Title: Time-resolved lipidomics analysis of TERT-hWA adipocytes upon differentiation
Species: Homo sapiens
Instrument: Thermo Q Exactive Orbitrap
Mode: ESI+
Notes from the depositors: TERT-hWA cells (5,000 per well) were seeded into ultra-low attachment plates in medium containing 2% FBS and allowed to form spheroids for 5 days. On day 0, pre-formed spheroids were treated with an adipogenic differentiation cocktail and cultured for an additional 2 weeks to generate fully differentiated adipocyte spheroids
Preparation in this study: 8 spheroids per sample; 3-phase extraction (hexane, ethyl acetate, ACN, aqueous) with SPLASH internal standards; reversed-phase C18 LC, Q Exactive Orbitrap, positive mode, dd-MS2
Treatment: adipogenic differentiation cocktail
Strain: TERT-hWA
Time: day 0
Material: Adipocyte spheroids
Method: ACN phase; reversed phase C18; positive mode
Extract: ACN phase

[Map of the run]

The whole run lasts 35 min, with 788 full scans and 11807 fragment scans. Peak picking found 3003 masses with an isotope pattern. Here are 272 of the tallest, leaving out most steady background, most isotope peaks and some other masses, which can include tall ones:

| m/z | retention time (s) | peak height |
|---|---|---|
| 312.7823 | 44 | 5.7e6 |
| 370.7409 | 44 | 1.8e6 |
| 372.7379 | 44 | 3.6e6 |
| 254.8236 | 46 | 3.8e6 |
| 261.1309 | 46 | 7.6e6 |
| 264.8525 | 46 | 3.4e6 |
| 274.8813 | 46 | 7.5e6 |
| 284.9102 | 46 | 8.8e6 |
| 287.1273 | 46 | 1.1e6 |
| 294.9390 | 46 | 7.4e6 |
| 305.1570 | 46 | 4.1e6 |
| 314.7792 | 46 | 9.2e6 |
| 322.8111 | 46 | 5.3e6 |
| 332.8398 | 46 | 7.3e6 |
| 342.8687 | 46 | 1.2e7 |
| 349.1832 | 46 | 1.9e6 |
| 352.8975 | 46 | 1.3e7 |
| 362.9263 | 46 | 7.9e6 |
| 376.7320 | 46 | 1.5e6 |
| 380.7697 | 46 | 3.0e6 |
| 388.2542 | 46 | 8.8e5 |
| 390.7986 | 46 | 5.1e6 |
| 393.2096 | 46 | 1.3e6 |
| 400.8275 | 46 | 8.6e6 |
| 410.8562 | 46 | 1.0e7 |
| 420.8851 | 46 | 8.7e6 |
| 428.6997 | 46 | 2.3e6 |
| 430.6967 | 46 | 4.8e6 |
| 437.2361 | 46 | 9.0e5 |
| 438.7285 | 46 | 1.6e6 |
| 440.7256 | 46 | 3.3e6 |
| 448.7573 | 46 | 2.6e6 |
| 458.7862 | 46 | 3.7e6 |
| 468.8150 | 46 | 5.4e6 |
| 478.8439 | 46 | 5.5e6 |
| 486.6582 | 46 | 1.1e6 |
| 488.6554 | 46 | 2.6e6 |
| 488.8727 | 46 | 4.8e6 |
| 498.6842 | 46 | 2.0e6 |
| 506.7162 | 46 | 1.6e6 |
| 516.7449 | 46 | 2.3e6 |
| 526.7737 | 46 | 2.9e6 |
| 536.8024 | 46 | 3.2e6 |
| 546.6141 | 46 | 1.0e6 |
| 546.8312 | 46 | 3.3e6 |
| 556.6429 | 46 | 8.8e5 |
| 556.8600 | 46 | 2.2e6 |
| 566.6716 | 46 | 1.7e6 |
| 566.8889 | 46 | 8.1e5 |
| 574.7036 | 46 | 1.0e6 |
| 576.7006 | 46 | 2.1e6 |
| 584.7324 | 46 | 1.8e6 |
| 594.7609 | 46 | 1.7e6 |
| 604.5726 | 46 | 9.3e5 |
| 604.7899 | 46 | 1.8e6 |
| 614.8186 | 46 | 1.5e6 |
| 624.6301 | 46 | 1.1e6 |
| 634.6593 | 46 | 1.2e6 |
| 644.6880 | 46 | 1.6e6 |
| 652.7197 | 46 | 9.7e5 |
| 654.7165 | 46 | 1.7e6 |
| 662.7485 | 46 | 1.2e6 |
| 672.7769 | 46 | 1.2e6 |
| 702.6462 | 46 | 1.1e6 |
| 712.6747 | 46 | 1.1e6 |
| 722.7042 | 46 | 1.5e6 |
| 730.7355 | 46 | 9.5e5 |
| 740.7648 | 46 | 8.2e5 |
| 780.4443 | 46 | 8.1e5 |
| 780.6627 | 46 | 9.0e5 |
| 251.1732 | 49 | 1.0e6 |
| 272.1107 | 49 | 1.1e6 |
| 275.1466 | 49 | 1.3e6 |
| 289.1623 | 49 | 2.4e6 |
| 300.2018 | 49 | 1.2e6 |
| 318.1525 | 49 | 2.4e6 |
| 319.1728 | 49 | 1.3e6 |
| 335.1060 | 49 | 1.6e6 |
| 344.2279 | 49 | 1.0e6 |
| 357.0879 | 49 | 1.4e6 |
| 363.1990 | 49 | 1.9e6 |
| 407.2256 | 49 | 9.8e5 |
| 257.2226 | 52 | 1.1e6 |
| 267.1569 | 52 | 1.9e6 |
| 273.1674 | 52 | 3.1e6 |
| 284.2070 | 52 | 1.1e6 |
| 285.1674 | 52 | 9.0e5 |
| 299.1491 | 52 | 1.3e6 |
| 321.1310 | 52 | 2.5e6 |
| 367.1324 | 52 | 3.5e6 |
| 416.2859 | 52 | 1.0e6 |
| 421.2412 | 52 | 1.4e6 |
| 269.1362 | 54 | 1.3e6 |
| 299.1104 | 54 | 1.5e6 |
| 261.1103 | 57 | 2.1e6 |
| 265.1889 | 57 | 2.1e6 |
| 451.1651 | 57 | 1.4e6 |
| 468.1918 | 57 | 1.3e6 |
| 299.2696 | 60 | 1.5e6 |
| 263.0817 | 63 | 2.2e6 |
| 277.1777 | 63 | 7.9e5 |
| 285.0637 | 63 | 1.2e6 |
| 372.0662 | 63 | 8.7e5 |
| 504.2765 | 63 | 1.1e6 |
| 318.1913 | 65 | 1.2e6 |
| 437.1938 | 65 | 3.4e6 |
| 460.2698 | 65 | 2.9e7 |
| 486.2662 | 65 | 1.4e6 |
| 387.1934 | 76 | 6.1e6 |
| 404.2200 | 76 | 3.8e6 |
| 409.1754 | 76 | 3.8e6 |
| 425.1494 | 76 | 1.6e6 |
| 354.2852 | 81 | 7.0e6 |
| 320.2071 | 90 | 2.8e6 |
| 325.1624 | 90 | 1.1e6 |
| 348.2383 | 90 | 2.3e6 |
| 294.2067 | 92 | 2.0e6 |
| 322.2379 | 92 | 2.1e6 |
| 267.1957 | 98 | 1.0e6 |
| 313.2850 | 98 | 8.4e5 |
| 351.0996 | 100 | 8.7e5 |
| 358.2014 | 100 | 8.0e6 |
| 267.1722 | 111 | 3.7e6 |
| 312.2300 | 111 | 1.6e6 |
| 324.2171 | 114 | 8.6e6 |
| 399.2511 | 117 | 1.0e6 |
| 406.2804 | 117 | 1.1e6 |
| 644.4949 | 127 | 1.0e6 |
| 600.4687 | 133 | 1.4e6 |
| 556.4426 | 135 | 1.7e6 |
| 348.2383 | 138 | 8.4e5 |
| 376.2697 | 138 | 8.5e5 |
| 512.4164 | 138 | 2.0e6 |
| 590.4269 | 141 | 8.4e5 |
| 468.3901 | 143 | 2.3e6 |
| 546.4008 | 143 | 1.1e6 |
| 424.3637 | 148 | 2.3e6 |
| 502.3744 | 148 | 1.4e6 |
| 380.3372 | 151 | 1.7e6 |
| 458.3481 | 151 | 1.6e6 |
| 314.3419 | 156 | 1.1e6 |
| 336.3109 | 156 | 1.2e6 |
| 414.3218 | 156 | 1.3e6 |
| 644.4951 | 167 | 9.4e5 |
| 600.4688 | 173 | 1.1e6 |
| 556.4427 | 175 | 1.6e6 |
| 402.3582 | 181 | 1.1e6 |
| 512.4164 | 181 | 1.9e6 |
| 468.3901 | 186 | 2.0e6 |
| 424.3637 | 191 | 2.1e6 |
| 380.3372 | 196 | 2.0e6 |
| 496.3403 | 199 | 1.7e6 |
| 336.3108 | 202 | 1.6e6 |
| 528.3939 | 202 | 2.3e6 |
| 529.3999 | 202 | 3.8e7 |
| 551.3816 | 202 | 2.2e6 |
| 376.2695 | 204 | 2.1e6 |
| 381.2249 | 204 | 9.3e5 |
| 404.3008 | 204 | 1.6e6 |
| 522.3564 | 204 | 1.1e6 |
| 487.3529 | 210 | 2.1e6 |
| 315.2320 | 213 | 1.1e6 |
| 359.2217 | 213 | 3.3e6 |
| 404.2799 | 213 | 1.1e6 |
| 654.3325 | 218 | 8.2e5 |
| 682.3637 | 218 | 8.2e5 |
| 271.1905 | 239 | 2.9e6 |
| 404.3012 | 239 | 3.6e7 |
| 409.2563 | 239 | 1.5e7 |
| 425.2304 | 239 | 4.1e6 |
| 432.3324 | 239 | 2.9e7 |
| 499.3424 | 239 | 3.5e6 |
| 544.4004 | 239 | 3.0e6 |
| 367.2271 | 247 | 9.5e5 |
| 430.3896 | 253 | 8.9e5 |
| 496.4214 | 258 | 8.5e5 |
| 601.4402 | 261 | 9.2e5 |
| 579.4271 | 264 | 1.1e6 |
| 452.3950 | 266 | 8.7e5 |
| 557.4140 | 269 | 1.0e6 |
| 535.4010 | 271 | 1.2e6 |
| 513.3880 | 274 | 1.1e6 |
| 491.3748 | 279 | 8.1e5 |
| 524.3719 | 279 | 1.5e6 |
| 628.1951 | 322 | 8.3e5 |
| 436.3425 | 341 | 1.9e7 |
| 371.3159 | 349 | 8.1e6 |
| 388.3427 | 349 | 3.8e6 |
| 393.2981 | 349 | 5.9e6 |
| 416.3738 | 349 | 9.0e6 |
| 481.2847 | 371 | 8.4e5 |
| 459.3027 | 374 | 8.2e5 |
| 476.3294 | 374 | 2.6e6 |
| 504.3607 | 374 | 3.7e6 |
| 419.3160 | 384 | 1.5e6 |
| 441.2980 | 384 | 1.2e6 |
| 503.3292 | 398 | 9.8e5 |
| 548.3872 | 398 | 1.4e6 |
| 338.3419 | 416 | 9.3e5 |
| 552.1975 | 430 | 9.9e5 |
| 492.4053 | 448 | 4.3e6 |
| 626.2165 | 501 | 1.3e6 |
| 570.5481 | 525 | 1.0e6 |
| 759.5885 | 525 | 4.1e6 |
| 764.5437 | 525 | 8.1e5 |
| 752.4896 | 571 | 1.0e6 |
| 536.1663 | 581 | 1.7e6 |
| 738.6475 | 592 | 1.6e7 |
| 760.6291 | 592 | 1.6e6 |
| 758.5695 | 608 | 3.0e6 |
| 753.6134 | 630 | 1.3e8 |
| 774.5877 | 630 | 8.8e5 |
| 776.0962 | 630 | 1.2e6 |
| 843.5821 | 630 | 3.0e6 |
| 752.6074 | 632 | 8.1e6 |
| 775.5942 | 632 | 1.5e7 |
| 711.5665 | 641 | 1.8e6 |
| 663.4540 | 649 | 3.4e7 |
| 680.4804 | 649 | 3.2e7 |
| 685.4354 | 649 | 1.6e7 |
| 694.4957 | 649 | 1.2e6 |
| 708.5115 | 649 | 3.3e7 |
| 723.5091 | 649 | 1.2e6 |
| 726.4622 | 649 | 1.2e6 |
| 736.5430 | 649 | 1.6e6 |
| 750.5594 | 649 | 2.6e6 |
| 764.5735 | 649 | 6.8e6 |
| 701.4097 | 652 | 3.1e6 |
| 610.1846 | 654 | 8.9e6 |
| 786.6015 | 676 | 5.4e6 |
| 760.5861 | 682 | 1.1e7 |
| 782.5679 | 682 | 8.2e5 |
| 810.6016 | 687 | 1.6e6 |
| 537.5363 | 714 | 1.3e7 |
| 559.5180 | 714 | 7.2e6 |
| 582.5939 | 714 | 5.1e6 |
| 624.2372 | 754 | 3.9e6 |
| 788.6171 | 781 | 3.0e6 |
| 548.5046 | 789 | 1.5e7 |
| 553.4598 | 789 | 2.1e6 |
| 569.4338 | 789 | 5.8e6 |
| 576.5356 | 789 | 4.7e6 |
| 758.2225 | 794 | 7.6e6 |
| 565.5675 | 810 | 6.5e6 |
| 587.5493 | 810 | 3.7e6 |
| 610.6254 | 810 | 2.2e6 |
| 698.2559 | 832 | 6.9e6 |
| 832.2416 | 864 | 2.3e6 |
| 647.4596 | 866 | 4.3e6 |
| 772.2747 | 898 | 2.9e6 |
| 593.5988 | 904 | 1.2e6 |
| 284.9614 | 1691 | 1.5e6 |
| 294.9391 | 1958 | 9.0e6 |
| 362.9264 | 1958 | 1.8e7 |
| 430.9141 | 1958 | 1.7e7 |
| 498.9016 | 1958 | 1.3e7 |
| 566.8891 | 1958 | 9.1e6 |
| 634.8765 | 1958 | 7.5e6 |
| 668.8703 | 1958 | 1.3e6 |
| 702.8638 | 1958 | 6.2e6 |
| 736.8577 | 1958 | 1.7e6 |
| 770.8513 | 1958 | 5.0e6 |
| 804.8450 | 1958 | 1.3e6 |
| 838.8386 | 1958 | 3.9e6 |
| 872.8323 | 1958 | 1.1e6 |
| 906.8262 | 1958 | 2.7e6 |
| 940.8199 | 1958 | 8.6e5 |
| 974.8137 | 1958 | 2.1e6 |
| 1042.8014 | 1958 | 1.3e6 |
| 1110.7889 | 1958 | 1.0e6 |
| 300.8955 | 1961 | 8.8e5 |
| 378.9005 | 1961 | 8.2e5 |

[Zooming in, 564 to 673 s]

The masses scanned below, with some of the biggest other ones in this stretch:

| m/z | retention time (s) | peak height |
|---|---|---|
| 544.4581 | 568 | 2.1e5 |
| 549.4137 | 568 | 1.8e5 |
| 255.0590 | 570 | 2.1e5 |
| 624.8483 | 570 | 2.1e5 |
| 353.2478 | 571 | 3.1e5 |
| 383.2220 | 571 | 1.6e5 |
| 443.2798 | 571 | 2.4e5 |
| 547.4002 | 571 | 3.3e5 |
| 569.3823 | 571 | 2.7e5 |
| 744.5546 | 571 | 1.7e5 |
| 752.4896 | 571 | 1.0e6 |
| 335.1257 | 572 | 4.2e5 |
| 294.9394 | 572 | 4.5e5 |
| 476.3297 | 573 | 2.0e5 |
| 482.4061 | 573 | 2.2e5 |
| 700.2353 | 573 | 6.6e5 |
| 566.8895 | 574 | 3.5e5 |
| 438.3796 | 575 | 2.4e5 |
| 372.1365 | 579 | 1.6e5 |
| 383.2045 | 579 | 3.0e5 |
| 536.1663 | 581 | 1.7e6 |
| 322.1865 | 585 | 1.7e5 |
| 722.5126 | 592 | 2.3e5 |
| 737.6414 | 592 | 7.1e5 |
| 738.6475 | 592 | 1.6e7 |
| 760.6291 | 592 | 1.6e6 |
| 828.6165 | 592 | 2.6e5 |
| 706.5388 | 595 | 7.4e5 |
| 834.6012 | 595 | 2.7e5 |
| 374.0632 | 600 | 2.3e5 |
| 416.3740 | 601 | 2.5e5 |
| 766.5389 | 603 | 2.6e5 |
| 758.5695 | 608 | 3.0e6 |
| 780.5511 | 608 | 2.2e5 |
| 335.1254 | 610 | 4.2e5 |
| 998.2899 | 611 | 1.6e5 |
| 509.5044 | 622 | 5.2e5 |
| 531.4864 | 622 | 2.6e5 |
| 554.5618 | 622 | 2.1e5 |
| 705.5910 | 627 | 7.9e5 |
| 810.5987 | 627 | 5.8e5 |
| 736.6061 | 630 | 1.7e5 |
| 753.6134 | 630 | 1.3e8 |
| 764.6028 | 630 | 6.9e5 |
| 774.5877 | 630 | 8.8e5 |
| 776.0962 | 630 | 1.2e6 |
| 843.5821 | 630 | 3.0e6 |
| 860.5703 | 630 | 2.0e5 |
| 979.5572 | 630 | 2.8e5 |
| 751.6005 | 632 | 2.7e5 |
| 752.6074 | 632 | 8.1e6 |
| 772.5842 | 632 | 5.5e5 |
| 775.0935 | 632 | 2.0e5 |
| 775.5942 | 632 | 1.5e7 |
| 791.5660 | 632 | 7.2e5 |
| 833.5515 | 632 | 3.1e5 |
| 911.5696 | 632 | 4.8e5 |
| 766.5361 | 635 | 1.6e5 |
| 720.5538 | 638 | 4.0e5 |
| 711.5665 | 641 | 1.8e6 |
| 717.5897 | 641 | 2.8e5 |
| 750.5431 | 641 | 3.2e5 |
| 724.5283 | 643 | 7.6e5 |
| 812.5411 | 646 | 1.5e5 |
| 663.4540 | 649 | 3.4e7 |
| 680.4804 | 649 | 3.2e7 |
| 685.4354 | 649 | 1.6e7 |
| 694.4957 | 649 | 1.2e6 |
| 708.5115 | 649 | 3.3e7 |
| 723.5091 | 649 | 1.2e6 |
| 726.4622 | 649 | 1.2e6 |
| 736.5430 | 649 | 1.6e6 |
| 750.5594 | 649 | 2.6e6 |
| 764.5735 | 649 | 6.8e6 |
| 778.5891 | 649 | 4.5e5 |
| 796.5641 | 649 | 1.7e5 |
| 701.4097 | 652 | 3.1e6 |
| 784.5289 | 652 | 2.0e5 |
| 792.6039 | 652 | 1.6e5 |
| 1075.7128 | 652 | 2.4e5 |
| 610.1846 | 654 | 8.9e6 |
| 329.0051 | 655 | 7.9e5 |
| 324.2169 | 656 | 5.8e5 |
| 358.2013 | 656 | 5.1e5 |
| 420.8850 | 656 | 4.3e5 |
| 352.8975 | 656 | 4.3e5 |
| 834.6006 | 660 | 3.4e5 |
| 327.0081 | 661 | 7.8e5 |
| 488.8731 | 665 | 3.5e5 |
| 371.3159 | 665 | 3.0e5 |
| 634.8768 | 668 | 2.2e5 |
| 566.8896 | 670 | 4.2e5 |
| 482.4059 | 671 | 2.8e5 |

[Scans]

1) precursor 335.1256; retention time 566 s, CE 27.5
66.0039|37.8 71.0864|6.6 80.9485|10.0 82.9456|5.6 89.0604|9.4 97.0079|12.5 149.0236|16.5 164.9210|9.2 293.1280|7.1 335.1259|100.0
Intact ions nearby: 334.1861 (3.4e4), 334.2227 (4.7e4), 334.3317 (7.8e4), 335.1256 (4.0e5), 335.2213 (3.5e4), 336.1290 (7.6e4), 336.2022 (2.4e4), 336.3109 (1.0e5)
Ion formula C19H20NaO4+; adduct and structure open. Another ion of the same compound would help confirm this.

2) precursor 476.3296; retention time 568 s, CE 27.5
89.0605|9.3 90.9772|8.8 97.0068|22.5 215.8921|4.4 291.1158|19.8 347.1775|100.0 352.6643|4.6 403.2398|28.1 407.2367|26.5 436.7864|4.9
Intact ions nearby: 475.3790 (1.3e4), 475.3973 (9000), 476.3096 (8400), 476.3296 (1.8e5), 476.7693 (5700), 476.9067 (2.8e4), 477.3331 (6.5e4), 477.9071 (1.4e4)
Candidate ion formulas, none certain: C28H47NO3P+, score 0.19.

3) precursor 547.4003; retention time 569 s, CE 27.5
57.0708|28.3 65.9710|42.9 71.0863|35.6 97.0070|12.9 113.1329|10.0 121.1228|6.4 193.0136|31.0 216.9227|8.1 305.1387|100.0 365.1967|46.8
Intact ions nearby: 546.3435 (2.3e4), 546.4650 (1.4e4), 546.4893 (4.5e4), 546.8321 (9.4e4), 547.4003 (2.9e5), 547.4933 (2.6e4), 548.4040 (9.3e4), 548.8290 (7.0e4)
Likely Tris(2-ethylhexyl)trimellitate, CCCCC(CC)COC(=O)c1ccc(C(=O)OCC(CC)CCCC)c(C(=O)OCC(CC)CCCC)c1 or a close isomer (C33H54O6, [M+H]+). Likely class: Benzene and substituted derivatives.
Chance of each structure for C33H54O6 [M+H]+: Tris(2-ethylhexyl)trimellitate, CCCCC(CC)COC(=O)c1ccc(C(=O)OCC(CC)CCCC)c(C(=O)OCC(CC)CCCC)c1 34%; trioctyl benzene-1,2,4-tricarboxylate, CCCCCCCCOC(=O)c1ccc(C(=O)OCCCCCCCC)c(C(=O)OCCCCCCCC)c1 17%; tris(6-methylheptyl) benzene-1,2,4-tricarboxylate, CC(C)CCCCCOC(=O)c1ccc(C(=O)OCCCCCC(C)C)c(C(=O)OCCCCCC(C)C)c1 12%; tris(6-methylheptyl) benzene-1,3,5-tricarboxylate, CC(C)CCCCCOC(=O)c1cc(C(=O)OCCCCCC(C)C)cc(C(=O)OCCCCCC(C)C)c1 4%; something else 33%
Peak formulas, by exact mass: 57.0708 = C4H9+; 71.0863 = C5H11+; 113.1329 = C8H17+; 193.0136 = C9H5O5+; 305.1387 = C17H21O5+; 365.1967 = C20H29O6+

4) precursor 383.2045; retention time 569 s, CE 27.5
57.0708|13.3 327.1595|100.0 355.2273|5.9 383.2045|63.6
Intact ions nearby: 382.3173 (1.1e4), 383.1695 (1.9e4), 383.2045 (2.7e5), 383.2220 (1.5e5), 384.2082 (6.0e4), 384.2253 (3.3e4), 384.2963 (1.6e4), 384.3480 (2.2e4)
Ion formula C18H32NaO7+; adduct and structure open.

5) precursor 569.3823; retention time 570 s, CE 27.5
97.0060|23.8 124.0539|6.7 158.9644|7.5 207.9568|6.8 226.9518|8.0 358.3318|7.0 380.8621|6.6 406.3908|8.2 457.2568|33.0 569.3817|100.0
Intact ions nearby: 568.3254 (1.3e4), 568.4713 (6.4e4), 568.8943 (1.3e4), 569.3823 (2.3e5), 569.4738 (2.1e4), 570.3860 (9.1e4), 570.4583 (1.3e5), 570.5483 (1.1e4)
Elutes with scan 3, and the two masses fit one molecule, C33H54O6, as [M+H]+ there and [M+Na]+ here. That would make the ion C33H54NaO6+.

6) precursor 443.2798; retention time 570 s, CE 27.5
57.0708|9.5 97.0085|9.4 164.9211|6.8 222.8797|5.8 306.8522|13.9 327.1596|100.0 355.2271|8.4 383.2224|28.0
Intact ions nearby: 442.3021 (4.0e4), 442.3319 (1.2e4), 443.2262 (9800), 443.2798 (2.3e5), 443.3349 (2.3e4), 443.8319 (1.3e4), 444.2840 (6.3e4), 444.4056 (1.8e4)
Candidate ion formulas, none certain: C27H39O5+, score 0.75. Assuming C27H39O5+: assigned product ions: 383.2224 C24H31O4+, 355.2271 C23H31O3+, 327.1596 C20H23O4+, 57.0708 C4H9+.

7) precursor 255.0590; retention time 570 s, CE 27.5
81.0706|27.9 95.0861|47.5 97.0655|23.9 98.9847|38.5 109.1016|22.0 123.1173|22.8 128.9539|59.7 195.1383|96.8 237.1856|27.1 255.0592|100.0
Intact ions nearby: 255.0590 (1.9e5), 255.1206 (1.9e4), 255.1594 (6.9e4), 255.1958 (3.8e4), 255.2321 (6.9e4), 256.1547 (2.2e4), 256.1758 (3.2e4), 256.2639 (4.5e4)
No confident match or formula. The spectrum may be mixed.

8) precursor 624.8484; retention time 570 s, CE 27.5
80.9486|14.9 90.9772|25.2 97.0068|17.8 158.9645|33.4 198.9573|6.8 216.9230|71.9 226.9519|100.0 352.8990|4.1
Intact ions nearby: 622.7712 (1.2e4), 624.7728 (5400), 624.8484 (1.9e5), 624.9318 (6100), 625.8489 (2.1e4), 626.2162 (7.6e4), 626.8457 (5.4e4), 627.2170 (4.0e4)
Reads as inorganic or metal-containing ion.

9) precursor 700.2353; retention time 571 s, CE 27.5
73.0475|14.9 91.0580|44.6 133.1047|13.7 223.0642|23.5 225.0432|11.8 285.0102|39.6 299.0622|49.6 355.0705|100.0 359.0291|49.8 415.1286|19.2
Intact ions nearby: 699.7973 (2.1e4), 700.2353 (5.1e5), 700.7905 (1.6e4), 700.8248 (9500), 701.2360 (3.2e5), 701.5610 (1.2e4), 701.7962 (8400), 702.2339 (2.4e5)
Reads as siloxane background ion.

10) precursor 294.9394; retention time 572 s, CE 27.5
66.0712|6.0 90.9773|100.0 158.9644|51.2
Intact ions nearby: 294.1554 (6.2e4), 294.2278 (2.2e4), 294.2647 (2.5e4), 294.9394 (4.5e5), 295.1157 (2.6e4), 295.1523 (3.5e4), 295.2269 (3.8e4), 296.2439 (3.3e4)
Reads as salt cluster ion.

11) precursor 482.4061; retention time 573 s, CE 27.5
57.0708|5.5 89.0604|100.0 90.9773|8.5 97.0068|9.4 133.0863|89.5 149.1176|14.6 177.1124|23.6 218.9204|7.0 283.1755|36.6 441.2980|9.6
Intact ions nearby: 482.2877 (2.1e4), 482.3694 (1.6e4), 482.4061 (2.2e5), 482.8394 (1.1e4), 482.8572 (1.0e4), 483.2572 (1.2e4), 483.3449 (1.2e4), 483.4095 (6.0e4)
Ion C25H56NO7+, likely [M+NH4]+ of C25H52O7; structure open. Likely class: Organooxygen compounds.
Chance of each structure for C25H52O7 [M+NH4]+: CCCCCCCCCCCCCOCCOCCOCCOCCOCCOCCO 27%; CCCCCCCCCCCC(C)OCCOCCOCCOCCOCCOCCO (in silico) 8%; something else 65%
Peak formulas, by exact mass: 57.0708 = C4H9+; 149.1176 = C7H17O3+; 283.1755 = C12H27O7+

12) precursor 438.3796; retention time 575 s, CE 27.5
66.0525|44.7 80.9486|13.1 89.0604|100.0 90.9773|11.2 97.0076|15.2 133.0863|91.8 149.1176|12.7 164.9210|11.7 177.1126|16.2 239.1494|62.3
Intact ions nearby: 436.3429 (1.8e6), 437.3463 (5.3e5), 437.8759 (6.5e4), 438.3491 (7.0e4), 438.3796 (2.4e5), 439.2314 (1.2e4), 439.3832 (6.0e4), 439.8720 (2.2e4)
Ion C23H52NO6+, likely [M+NH4]+ of C23H48O6; structure open. Likely class: Organooxygen compounds.
Chance of each structure for C23H48O6 [M+NH4]+: 2-[2-[2-[2-(2-tridecoxyethoxy)ethoxy]ethoxy]ethoxy]ethanol, CCCCCCCCCCCCCOCCOCCOCCOCCOCCO 20%; CCCCCCCCCCCC(C)OCCOCCOCCOCCOCCO (in silico) 8%; something else 72%
Peak formulas, by exact mass: 149.1176 = C7H17O3+; 239.1494 = C10H23O6+

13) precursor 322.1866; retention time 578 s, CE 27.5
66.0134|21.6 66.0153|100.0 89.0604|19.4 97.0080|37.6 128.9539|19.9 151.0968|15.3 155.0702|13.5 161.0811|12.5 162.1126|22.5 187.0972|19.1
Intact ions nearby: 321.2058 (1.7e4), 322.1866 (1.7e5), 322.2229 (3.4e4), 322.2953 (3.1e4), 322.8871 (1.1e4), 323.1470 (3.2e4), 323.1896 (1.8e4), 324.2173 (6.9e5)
Ion formula probably C14H28NO7+. The call may need more than this one scan. Much of the strong signal is not assigned to this ion.

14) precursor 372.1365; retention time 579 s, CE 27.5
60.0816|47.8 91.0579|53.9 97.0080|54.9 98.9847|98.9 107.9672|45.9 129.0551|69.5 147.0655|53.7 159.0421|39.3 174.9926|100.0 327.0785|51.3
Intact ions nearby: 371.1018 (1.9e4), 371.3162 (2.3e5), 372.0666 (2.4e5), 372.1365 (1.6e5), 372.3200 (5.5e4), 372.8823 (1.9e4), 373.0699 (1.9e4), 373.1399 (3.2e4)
Neutral losses: C2H7N to 327.0785. By mass alone: 147.0655 C6H11O4+, 129.0551 C6H9O3+. The spectrum may be mixed.

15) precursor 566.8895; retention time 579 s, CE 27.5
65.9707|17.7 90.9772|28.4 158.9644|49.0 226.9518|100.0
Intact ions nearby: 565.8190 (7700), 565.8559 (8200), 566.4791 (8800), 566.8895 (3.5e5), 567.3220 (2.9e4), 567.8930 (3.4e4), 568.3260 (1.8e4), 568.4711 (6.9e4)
Reads as salt cluster ion.

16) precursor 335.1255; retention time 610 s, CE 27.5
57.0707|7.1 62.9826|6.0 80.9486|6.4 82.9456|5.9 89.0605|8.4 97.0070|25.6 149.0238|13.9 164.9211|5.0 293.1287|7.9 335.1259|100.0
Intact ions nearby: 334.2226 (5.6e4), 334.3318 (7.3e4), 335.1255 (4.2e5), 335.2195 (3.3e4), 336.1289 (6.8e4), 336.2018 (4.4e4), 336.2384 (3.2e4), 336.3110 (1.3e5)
Ion formula C19H20NaO4+; adduct and structure open. Another ion of the same compound would help confirm this.

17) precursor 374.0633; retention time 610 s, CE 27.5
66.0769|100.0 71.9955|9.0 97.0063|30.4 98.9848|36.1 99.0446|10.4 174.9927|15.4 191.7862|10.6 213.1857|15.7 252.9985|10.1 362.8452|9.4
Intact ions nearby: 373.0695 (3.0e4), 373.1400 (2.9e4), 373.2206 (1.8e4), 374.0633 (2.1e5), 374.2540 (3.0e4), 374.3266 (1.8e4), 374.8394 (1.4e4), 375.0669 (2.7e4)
Reads as inorganic or metal-containing ion. This scan alone may not settle the call.

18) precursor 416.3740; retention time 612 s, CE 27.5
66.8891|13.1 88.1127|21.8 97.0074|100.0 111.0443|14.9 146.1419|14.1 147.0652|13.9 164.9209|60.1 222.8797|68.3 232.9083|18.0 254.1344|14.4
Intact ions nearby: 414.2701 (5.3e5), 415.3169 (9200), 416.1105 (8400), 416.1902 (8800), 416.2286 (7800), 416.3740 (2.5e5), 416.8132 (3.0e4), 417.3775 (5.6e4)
Ion formula probably C24H50NO4+. This scan alone may not settle the call. Much of the strong signal is not assigned to this ion.

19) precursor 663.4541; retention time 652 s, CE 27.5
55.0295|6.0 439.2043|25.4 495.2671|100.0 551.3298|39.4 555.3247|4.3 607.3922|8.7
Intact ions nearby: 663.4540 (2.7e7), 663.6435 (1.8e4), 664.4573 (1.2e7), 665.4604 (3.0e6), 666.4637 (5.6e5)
Neutral formula C42H63O4P ([M+H]+); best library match Tris(2,4-di-tert-butylphenyl)phosphate, SMILES CC(C)(C)c1ccc(OP(=O)(Oc2ccc(C(C)(C)C)cc2C(C)(C)C)Oc2ccc(C(C)(C)C)cc2C(C)(C)C)c(C(C)(C)C)c1.
Peak formulas, by exact mass: 439.2043 = C26H32O4P+; 495.2671 = C30H40O4P+; 551.3298 = C34H48O4P+; 607.3922 = C38H56O4P+ (C4H8 lost)

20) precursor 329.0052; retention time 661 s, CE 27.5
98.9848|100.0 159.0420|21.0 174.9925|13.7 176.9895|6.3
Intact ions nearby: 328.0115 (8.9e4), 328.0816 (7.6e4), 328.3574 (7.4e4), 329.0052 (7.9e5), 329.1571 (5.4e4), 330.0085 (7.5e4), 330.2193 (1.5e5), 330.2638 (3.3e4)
Ion formula probably C9H19Cl3O4P+. What was isolated is the M+2 isotope of that ion.

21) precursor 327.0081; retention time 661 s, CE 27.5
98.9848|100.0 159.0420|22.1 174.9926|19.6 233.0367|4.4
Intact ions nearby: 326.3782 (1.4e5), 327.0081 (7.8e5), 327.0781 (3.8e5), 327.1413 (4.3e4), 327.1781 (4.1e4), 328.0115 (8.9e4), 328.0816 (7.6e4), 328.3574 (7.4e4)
Ion formula probably C9H19Cl3O4P+.

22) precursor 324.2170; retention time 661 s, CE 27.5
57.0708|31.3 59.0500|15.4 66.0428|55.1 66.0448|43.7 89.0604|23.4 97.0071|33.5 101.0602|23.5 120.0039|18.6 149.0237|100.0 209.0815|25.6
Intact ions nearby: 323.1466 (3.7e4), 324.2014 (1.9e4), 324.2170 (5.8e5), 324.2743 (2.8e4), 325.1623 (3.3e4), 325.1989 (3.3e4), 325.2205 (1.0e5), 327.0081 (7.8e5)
Ion C18H30NO4+, likely [M+NH4]+ of C18H26O4; structure open.
Chance of each structure for C18H26O4 [M+NH4]+: 4-O-heptyl 1-O-propyl benzene-1,4-dicarboxylate, CCCCCCCOC(=O)c1ccc(C(=O)OCCC)cc1 5%; 2-O-heptyl 1-O-propyl benzene-1,2-dicarboxylate, CCCCCCCOC(=O)c1ccccc1C(=O)OCCC 5%; something else 90%
Peak formulas, by exact mass: 57.0708 = C4H9+; 59.0500 = C3H7O+; 101.0602 = C5H9O2+; 149.0237 = C8H5O3+; 209.0815 = C11H13O4+

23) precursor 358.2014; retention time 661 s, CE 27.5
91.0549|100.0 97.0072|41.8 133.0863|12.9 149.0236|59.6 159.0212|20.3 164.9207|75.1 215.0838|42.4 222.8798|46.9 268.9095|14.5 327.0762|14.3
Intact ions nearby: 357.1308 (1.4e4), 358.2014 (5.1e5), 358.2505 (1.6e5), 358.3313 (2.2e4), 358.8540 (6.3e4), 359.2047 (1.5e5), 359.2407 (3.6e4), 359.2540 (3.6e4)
Ion formula probably C21H28NO4+. This scan alone may not settle the call. Much of the strong signal is not assigned to this ion.

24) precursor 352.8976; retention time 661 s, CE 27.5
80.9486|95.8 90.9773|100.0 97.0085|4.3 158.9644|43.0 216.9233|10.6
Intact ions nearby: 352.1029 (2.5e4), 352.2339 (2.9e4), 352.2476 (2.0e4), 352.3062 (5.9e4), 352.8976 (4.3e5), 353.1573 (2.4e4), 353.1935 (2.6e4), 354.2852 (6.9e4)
Reads as inorganic or metal-containing ion.

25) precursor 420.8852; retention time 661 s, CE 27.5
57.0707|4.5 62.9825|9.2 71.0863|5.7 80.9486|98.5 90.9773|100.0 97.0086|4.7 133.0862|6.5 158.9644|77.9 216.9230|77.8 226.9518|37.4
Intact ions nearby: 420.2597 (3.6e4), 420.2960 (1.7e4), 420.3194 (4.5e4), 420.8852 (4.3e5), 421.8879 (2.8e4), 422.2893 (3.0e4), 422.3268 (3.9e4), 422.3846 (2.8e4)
Reads as inorganic or metal-containing ion.

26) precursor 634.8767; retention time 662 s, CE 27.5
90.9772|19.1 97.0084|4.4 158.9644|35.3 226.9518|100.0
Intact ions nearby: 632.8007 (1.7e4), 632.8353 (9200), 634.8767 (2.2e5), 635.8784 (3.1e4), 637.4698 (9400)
Reads as salt cluster ion.

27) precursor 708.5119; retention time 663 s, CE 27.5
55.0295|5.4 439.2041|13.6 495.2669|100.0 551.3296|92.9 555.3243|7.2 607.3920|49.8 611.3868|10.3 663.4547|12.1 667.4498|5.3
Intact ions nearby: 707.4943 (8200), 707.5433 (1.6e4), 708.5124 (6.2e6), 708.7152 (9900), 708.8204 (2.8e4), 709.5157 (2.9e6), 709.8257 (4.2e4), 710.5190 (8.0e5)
Neutral losses: C2H7N to 663.4547. By mass alone: 55.0295 C2H3N2+.

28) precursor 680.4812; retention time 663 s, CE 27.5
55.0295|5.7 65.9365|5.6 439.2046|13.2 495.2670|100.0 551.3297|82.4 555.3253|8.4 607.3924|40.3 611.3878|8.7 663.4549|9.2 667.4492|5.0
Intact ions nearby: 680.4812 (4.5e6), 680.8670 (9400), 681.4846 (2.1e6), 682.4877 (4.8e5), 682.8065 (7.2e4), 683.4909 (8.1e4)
Comes out with scan 19, and the two masses fit one molecule, C42H63O4P, as [M+H]+ there and [M+NH4]+ here. Tentatively Tris(2,4-di-tert-butylphenyl)phosphate, CC(C)(C)c1ccc(OP(=O)(Oc2ccc(C(C)(C)C)cc2C(C)(C)C)Oc2ccc(C(C)(C)C)cc2C(C)(C)C)c(C(C)(C)C)c1 (C42H63O4P, [M+NH4]+). Likely class: Organic phosphoric acids and derivatives.
Chance of each structure for C42H63O4P [M+NH4]+: Tris(2,4-di-tert-butylphenyl)phosphate, CC(C)(C)c1ccc(OP(=O)(Oc2ccc(C(C)(C)C)cc2C(C)(C)C)Oc2ccc(C(C)(C)C)cc2C(C)(C)C)c(C(C)(C)C)c1 64%; something else 36%
Peak formulas, by exact mass: 439.2046 = C26H32O4P+; 495.2670 = C30H40O4P+; 551.3297 = C34H48O4P+; 607.3924 = C38H56O4P+ (C4H11N lost); 663.4549 = C42H64O4P+ (NH3 lost)

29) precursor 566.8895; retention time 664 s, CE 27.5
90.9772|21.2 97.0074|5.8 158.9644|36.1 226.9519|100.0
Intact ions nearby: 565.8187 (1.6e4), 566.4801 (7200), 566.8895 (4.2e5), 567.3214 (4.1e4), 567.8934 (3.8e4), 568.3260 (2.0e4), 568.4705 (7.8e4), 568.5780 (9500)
Reads as salt cluster ion.

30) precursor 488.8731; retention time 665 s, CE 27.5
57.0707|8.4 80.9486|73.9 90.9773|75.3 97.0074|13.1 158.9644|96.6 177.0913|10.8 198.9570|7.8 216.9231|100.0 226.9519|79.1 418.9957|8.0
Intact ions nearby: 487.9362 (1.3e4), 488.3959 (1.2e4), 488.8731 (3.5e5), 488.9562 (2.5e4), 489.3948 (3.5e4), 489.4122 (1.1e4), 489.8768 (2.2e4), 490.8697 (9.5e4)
Reads as inorganic or metal-containing ion.

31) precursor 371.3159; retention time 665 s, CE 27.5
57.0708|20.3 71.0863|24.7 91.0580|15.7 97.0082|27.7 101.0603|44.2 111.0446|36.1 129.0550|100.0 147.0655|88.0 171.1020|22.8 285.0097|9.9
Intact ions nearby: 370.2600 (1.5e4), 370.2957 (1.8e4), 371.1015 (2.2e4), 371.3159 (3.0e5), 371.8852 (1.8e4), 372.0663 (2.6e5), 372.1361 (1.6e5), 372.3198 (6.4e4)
[M+H]+ of C22H42O4, probably Di(2-ethylhexyl) adipate, CCCCC(CC)COC(=O)CCCCC(=O)OCC(CC)CCCC. Likely class: Fatty Acyls.
Chance of each structure for C22H42O4 [M+H]+: Di(2-ethylhexyl) adipate, CCCCC(CC)COC(=O)CCCCC(=O)OCC(CC)CCCC 86%; something else 14%
Peak formulas, by exact mass: 57.0708 = C4H9+ from *CCCC; 71.0863 = C5H11+; 101.0603 = C5H9O2+; 111.0446 = C6H7O2+; 129.0550 = C6H9O3+; 147.0655 = C6H11O4+; 171.1020 = C9H15O3+

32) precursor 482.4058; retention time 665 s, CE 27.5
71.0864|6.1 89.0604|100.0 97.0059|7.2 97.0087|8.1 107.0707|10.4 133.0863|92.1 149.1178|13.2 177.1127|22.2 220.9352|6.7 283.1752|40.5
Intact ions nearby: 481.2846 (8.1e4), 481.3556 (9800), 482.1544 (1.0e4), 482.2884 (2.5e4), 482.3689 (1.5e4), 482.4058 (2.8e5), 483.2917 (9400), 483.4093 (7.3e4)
Ion C25H56NO7+, likely [M+NH4]+ of C25H52O7; structure open. Likely class: Organooxygen compounds.
Chance of each structure for C25H52O7 [M+NH4]+: CCCCCCCCCCCCCOCCOCCOCCOCCOCCOCCO 27%; CCCCCCCCCCCC(C)OCCOCCOCCOCCOCCOCCO (in silico) 8%; something else 65%
Peak formulas, by exact mass: 71.0864 = C5H11+; 107.0707 = C4H11O3+; 149.1178 = C7H17O3+; 283.1752 = C12H27O7+

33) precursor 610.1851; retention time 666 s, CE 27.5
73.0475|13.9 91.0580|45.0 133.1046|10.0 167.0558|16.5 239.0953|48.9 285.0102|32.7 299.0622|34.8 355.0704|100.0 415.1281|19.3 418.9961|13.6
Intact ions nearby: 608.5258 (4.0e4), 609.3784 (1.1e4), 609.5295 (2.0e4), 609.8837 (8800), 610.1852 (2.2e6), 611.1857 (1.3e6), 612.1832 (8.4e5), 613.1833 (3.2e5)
Reads as siloxane background ion.

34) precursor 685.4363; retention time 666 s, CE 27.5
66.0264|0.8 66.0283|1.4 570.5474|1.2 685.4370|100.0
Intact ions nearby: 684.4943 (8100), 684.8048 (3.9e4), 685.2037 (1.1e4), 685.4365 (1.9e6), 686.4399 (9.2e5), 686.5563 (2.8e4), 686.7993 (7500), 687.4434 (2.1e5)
This mass peaks at the same time as that of scan 19, and the two masses fit one molecule, C42H63O4P, as [M+H]+ there and [M+Na]+ here. That would make the ion C42H63NaO4P+.

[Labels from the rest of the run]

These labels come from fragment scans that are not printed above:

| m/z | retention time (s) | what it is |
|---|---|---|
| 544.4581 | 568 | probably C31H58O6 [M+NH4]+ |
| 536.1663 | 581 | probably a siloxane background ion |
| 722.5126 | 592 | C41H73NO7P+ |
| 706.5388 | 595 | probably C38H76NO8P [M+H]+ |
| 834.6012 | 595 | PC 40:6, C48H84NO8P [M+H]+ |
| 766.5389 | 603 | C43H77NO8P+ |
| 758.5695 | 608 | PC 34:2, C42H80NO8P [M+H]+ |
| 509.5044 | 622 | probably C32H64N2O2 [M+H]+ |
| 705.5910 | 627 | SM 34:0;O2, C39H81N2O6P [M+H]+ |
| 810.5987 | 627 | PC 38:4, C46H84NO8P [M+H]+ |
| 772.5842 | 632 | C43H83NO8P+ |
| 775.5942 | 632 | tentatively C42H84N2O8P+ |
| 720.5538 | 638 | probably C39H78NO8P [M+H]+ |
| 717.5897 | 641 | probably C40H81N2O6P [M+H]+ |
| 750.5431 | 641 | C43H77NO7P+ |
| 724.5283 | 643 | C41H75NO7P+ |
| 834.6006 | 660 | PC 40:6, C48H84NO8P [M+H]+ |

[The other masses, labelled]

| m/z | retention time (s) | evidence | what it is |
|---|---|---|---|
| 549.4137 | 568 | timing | probably [M+Na]+ of the molecule that gives 544.4581 (C31H58O6) |
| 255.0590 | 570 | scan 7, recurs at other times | no label (perhaps background, or a peak's tail) |
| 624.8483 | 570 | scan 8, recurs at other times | probably an inorganic or metal-containing ion (perhaps background, or a peak's tail) |
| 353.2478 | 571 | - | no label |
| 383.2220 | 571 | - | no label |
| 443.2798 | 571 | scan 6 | no label |
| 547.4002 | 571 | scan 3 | likely Tris(2-ethylhexyl)trimellitate or an isomer, C33H54O6 [M+H]+, usually a lab contaminant |
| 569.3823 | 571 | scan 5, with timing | probably [M+Na]+ of the molecule that gives 547.4002 (likely Tris(2-ethylhexyl)trimellitate or an isomer), usually a lab contaminant |
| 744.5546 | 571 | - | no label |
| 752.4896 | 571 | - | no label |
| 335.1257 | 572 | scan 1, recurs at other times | probably C19H20NaO4+ (perhaps background, or a peak's tail) |
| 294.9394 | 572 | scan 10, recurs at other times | probably a salt cluster ion (perhaps background, or a peak's tail) |
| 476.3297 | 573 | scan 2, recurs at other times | no label (perhaps background, or a peak's tail) |
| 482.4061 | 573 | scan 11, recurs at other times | probably C25H52O7 [M+NH4]+ (perhaps background, or a peak's tail) |
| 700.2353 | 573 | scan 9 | probably a siloxane background ion |
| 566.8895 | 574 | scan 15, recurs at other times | probably a salt cluster ion (perhaps background, or a peak's tail) |
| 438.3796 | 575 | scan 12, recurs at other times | probably C23H48O6 [M+NH4]+ (perhaps background, or a peak's tail) |
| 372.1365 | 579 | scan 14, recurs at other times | no label (perhaps background, or a peak's tail) |
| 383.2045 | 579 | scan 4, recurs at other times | probably C18H32NaO7+ (perhaps background, or a peak's tail) |
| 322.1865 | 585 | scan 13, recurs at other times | tentatively C14H28NO7+ (the spectrum may be mixed) (perhaps background, or a peak's tail) |
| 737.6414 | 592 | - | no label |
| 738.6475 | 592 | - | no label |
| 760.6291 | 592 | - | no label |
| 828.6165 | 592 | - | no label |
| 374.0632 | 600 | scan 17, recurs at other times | probably an inorganic or metal-containing ion (perhaps background, or a peak's tail) |
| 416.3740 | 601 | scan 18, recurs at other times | tentatively C24H50NO4+ (the spectrum may be mixed) (perhaps background, or a peak's tail) |
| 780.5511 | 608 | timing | probably [M+Na]+ of the molecule that gives 758.5695 (PC 34:2) |
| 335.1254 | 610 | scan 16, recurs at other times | probably C19H20NaO4+ (perhaps background, or a peak's tail) |
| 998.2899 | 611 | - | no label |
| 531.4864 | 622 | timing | probably [M+Na]+ of the molecule that gives 509.5044 (C32H64N2O2) |
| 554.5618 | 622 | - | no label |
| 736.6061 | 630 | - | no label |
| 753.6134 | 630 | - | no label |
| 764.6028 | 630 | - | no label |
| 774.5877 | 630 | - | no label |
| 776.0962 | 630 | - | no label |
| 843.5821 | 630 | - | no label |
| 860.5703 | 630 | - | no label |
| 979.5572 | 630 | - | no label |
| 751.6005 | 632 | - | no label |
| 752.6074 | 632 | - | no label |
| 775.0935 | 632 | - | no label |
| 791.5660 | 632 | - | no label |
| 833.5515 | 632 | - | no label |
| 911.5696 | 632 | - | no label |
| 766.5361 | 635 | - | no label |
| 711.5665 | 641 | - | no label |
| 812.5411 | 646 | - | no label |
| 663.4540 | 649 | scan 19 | putatively Tris(2,4-di-tert-butylphenyl)phosphate, C42H63O4P [M+H]+, usually a lab contaminant |
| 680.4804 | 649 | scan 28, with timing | probably [M+NH4]+ of the molecule that gives 663.4540 (putatively Tris(2,4-di-tert-butylphenyl)phosphate), usually a lab contaminant |
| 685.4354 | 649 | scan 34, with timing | probably [M+Na]+ of the molecule that gives 663.4540 (putatively Tris(2,4-di-tert-butylphenyl)phosphate), usually a lab contaminant |
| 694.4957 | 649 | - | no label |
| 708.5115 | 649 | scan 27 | no label |
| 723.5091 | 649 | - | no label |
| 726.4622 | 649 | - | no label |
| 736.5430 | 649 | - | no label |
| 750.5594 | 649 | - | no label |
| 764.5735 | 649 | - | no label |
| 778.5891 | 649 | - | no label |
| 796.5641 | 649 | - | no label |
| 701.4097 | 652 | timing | probably [M+K]+ of the molecule that gives 663.4540 (putatively Tris(2,4-di-tert-butylphenyl)phosphate), usually a lab contaminant |
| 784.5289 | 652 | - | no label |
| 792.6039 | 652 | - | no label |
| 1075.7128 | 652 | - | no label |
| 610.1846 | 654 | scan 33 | probably a siloxane background ion |
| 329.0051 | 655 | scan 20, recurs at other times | perhaps an isotope peak of C9H19Cl3O4P+ (perhaps background, or a peak's tail) |
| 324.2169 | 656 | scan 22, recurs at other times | probably C18H26O4 [M+NH4]+ (perhaps background, or a peak's tail) |
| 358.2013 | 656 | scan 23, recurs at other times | tentatively C21H28NO4+ (the spectrum may be mixed) (perhaps background, or a peak's tail) |
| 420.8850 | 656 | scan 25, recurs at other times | probably an inorganic or metal-containing ion (perhaps background, or a peak's tail) |
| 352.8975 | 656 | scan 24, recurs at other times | probably an inorganic or metal-containing ion (perhaps background, or a peak's tail) |
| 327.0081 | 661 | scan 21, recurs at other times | tentatively C9H19Cl3O4P+ (perhaps background, or a peak's tail) |
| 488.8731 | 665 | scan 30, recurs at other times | probably an inorganic or metal-containing ion (perhaps background, or a peak's tail) |
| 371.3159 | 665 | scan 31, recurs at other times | likely Di(2-ethylhexyl) adipate, C22H42O4 [M+H]+, usually a lab contaminant (perhaps background, or a peak's tail) |
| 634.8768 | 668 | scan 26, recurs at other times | probably a salt cluster ion (perhaps background, or a peak's tail) |
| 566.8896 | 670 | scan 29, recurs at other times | probably a salt cluster ion (perhaps background, or a peak's tail) |
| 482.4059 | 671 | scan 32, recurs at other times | probably C25H52O7 [M+NH4]+ (perhaps background, or a peak's tail) |

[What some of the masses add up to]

- At 568 s, 2 masses probably come from one molecule, C31H58O6: 544.4581 [M+NH4]+ and 549.4137 [M+Na]+.
- At 571 s, 2 masses probably come from one molecule, likely Tris(2-ethylhexyl)trimellitate or an isomer (C33H54O6), usually a lab contaminant: 547.4002 [M+H]+ and 569.3823 [M+Na]+.
- At 608 s, 2 masses probably come from one molecule, PC 34:2 (C42H80NO8P): 758.5695 [M+H]+ and 780.5511 [M+Na]+.
- At 622 s, 2 masses probably come from one molecule, C32H64N2O2: 509.5044 [M+H]+ and 531.4864 [M+Na]+.
- At 649 s, 4 masses probably come from one molecule, putatively Tris(2,4-di-tert-butylphenyl)phosphate (C42H63O4P), usually a lab contaminant: 663.4540 [M+H]+, 685.4354 [M+Na]+, 680.4804 [M+NH4]+ and 701.4097 [M+K]+.